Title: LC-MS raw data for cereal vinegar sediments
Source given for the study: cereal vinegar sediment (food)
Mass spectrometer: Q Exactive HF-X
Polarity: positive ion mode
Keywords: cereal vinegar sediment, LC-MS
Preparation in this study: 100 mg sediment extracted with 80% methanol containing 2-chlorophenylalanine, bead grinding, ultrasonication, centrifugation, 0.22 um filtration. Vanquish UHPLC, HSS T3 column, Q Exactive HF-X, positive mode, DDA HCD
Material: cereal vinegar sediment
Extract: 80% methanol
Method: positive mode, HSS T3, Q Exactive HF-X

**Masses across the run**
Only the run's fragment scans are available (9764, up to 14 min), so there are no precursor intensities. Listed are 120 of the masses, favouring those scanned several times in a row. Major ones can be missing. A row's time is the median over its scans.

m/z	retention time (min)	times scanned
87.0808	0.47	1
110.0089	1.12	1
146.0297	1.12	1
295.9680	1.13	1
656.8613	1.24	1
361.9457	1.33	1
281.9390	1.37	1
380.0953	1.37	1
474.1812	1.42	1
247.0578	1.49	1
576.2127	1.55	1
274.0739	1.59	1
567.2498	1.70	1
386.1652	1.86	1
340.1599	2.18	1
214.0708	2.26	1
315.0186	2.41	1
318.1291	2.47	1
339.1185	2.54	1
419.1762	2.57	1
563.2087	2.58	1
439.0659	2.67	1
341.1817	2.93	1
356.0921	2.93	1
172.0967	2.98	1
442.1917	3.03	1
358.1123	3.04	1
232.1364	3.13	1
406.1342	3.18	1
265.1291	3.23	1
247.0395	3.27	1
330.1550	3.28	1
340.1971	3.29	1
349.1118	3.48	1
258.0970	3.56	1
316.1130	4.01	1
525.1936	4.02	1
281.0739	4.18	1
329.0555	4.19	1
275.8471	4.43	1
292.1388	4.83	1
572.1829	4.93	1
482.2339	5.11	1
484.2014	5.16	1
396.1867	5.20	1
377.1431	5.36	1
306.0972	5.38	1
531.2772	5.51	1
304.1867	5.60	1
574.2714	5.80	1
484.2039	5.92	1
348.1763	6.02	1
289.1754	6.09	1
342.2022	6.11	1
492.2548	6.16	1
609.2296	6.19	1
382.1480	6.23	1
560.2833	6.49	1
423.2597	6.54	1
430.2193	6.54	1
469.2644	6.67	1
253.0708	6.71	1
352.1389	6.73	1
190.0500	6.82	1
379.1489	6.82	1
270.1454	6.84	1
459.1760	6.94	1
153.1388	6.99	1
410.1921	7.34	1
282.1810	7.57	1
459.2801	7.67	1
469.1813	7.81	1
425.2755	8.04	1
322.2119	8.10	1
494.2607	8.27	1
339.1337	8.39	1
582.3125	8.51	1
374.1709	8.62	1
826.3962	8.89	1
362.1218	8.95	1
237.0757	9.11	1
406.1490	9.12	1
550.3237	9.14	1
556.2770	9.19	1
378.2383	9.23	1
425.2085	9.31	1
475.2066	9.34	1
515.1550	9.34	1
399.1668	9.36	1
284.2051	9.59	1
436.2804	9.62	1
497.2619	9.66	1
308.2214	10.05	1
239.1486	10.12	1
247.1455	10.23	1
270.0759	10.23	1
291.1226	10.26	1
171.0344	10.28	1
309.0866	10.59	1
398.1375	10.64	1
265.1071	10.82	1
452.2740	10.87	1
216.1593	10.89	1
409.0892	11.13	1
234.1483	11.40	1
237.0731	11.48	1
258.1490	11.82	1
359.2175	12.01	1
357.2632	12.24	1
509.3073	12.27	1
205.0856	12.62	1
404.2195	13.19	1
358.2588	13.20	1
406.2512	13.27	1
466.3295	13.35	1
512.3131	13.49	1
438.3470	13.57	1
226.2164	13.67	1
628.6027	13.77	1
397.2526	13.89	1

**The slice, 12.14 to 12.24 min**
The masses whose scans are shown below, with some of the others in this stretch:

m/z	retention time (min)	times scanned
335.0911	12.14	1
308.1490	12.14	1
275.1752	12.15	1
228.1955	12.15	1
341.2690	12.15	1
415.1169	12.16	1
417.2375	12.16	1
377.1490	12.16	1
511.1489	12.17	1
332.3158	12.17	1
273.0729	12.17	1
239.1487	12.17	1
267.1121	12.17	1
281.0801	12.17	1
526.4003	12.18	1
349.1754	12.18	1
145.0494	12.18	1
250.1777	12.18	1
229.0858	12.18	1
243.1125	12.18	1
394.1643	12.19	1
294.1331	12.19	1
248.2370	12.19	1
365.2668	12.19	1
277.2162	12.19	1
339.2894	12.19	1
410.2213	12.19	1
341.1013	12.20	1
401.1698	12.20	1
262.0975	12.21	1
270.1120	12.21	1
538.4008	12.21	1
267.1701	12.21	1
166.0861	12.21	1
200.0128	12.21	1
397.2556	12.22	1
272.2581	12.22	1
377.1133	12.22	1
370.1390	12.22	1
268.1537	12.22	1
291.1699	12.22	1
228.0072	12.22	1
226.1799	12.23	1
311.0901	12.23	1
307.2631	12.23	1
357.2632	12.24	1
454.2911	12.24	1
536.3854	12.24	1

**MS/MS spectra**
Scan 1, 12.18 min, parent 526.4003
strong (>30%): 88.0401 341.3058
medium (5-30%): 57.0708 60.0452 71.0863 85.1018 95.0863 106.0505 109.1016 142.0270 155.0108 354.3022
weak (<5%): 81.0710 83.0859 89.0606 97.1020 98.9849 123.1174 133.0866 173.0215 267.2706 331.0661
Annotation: By mass alone: 106.0505 C3H8NO3+, 88.0401 C3H6NO2+, 85.1018 C6H13+, 71.0863 C5H11+, 60.0452 C2H6NO+. Ranked ion formulas (unconfirmed): C32H52N3O3+, score 0.43. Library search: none.

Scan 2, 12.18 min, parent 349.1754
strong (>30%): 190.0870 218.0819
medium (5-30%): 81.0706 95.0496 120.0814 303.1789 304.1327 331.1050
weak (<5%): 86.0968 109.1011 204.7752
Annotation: Ion formula probably C18H25N2O5+. This ion alone may not settle the call.

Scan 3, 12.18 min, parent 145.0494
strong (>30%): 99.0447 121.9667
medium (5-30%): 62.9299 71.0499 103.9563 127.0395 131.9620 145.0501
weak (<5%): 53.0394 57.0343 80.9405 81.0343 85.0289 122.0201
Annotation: Precursor loses H2O to 127.0395, CH2O2 to 99.0447. Peaks explained: 127.0395 C6H7O3+, 99.0447 C5H7O2+. The ion is C6H9O4+. Much of the strong signal is not assigned to this ion.

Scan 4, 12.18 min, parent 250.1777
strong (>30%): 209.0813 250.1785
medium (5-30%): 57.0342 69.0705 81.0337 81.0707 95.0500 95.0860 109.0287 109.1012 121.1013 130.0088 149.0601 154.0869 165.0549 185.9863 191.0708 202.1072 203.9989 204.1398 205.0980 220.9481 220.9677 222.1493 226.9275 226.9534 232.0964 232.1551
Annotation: The ion is C13H25NNaO2+. This ion alone may not settle the call.

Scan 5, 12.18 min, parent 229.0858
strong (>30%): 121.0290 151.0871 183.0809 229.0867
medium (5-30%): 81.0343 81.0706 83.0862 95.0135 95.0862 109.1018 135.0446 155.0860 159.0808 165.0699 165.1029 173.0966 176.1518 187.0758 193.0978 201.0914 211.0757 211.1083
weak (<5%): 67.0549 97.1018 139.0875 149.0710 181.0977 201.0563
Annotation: Peaks explained: 211.0757 C14H11O2+, 187.0758 C12H11O2+, 183.0809 C13H11O+, 121.0290 C7H5O2+. The ion is C14H13O3+.

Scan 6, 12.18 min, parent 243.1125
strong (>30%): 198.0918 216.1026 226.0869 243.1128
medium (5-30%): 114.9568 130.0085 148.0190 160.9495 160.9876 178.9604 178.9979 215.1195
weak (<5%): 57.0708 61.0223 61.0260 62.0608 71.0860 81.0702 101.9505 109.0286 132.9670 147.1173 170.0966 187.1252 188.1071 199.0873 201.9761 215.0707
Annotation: The ion is C14H15N2O2+.

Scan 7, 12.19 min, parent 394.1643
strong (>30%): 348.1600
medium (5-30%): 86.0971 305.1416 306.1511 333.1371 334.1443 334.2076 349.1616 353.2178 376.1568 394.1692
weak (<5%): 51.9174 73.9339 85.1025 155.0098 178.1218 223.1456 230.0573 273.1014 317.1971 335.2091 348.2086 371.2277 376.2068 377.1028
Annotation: Precursor loses H2O to 376.1568, CH2O2 to 348.1600, C2H4O2 to 334.1443. Assigned ions: 376.1568 C23H22NO4+, 348.1600 C22H22NO3+. Ion formula probably C23H24NO5+.

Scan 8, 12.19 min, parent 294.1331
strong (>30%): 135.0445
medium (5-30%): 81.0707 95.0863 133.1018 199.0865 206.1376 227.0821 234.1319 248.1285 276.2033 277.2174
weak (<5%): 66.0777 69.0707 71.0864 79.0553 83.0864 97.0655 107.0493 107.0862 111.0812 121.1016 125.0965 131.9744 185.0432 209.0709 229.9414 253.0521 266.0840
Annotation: The ion is C15H20NO5+.

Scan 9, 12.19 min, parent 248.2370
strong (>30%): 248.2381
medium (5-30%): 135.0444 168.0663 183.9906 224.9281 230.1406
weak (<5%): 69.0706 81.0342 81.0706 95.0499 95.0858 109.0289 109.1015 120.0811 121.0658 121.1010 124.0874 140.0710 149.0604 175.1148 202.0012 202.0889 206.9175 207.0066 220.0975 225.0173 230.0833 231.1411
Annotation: Fragment formulas: 120.0811 C8H10N+, 95.0858 C7H11+. Ion formula probably C17H30N+.

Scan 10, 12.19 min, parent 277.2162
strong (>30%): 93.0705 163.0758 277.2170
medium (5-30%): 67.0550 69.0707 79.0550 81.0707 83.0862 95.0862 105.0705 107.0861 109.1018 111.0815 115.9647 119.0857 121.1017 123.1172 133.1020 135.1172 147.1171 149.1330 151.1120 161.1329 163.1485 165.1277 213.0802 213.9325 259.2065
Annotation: Fragments: 163.0758 C10H11O2+, 135.1172 C10H15+, 121.1017 C9H13+, 107.0861 C8H11+, 93.0705 C7H9+, 81.0707 C6H9+. The ion is C18H29O2+.

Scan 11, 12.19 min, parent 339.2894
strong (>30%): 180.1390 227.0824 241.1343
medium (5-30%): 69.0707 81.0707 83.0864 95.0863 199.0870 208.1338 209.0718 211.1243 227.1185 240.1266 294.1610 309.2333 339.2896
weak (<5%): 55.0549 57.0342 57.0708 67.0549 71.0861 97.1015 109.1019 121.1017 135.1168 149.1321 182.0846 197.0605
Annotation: Assigned product ions: 109.1019 C8H13+, 95.0863 C7H11+, 83.0864 C6H11+, 81.0707 C6H9+, 69.0707 C5H9+, 57.0708 C4H9+. Ion formula probably C21H39O3+. Much of the strong signal is not assigned to this ion.

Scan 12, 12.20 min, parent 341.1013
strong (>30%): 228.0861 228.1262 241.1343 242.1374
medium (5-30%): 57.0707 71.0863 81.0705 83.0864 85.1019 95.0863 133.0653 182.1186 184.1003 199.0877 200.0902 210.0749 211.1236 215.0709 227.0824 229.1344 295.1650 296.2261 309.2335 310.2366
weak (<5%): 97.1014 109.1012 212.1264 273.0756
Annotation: By mass alone: 95.0863 C7H11+, 85.1019 C6H13+, 83.0864 C6H11+, 81.0705 C6H9+, 71.0863 C5H11+. No formula scored well. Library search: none.

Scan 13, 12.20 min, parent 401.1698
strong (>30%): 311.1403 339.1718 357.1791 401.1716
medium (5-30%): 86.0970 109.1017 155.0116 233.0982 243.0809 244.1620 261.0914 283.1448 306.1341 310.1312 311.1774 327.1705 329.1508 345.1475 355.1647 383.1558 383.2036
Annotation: Precursor loses C2H2O3 to 327.1705. Fragment formulas: 339.1718 C20H23N2O3+, 329.1508 C18H21N2O4+, 311.1774 C19H23N2O2+, 311.1403 C18H19N2O3+. Ion formula probably C21H25N2O6+.

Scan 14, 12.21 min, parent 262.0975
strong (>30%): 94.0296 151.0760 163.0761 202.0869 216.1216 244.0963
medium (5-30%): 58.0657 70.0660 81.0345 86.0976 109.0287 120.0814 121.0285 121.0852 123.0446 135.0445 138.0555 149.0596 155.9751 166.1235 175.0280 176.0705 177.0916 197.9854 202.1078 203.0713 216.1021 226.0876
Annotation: By mass alone: 138.0555 C7H8NO2+, 123.0446 C7H7O2+, 120.0814 C8H10N+, 94.0296 C5H4NO+, 70.0660 C4H8N+. No formula scored well. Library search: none.

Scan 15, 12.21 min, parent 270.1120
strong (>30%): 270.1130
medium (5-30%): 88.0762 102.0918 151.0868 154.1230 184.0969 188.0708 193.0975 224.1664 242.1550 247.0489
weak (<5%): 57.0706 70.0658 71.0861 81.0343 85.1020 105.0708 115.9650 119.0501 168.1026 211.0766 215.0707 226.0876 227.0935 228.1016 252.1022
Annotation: Precursor loses H2O to 252.1022, C2H2O to 228.1016. Ion formula probably C16H16NO3+. A better scan would help confirm this.

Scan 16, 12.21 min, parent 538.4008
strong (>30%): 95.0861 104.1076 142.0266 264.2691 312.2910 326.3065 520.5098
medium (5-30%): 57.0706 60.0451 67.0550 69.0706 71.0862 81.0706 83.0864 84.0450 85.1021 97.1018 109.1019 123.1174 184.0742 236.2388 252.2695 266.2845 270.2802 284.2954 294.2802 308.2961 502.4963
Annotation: By mass alone: 104.1076 C5H14NO+, 95.0861 C7H11+, 81.0706 C6H9+, 67.0550 C5H7+, 60.0451 C2H6NO+. No formula scored well. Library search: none.

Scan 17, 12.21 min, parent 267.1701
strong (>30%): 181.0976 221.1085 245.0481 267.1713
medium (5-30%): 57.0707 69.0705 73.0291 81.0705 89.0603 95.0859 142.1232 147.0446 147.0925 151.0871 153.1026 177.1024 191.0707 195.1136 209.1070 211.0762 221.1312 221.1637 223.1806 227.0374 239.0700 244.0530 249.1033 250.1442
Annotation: Precursor loses NH3 to 250.1442, CO2 to 223.1806. Fragments: 223.1806 C13H23N2O+, 195.1136 C10H15N2O2+, 181.0976 C9H13N2O2+, 153.1026 C8H13N2O+, 142.1232 C8H16NO+, 73.0291 C3H5O2+. Ion formula probably C14H23N2O3+.

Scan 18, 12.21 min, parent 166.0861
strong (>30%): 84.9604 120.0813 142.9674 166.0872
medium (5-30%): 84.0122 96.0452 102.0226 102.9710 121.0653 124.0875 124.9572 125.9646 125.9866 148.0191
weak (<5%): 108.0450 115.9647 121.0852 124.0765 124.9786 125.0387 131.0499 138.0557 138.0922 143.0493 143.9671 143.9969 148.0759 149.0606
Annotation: Precursor loses CH3NO to 121.0653, CH2O2 to 120.0813. Assigned ions: 121.0653 C8H9O+, 120.0813 C8H10N+, 96.0452 C5H6NO+. The ion is C9H12NO2+.

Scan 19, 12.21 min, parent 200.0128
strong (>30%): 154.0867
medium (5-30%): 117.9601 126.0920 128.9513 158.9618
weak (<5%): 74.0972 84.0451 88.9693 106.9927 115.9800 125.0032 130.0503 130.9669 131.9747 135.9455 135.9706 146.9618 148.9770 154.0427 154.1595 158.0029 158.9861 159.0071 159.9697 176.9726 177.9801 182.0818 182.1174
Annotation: No formula scored well. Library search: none.

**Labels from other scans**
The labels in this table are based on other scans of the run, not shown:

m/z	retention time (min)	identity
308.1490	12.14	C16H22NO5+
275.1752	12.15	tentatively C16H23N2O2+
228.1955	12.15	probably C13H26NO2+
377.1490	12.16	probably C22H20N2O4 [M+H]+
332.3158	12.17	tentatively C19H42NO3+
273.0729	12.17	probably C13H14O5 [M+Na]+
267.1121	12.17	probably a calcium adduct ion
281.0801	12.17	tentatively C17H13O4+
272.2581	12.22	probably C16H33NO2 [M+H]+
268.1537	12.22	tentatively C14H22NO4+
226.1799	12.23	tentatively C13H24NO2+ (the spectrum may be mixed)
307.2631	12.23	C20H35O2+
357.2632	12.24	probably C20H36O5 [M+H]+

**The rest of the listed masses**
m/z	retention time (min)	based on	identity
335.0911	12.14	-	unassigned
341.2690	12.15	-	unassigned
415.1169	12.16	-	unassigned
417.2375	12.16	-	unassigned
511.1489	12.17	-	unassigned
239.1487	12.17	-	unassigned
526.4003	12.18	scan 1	unassigned
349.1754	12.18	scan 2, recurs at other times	tentatively C18H25N2O5+ (perhaps background, or a peak's tail)
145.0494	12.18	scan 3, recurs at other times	probably C6H9O4+ (the spectrum may be mixed) (perhaps background, or a peak's tail)
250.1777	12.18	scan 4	probably C13H25NNaO2+
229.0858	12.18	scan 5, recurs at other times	C14H13O3+ (perhaps background, or a peak's tail)
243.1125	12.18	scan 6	C14H15N2O2+
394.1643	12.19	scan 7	tentatively C23H24NO5+
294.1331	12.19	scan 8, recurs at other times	C15H20NO5+ (perhaps background, or a peak's tail)
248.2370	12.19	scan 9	tentatively C17H30N+
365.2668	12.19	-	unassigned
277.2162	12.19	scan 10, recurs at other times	C18H29O2+ (perhaps background, or a peak's tail)
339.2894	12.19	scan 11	tentatively C21H39O3+ (the spectrum may be mixed)
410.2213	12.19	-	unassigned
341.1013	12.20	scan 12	unassigned
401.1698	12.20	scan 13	tentatively C21H25N2O6+
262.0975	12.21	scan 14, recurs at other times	unassigned (perhaps background, or a peak's tail)
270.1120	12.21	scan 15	tentatively C16H16NO3+
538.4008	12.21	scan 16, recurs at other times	unassigned (perhaps background, or a peak's tail)
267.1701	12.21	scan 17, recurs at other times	tentatively C14H23N2O3+ (perhaps background, or a peak's tail)
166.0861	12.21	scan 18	probably C9H12NO2+
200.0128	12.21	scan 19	unassigned
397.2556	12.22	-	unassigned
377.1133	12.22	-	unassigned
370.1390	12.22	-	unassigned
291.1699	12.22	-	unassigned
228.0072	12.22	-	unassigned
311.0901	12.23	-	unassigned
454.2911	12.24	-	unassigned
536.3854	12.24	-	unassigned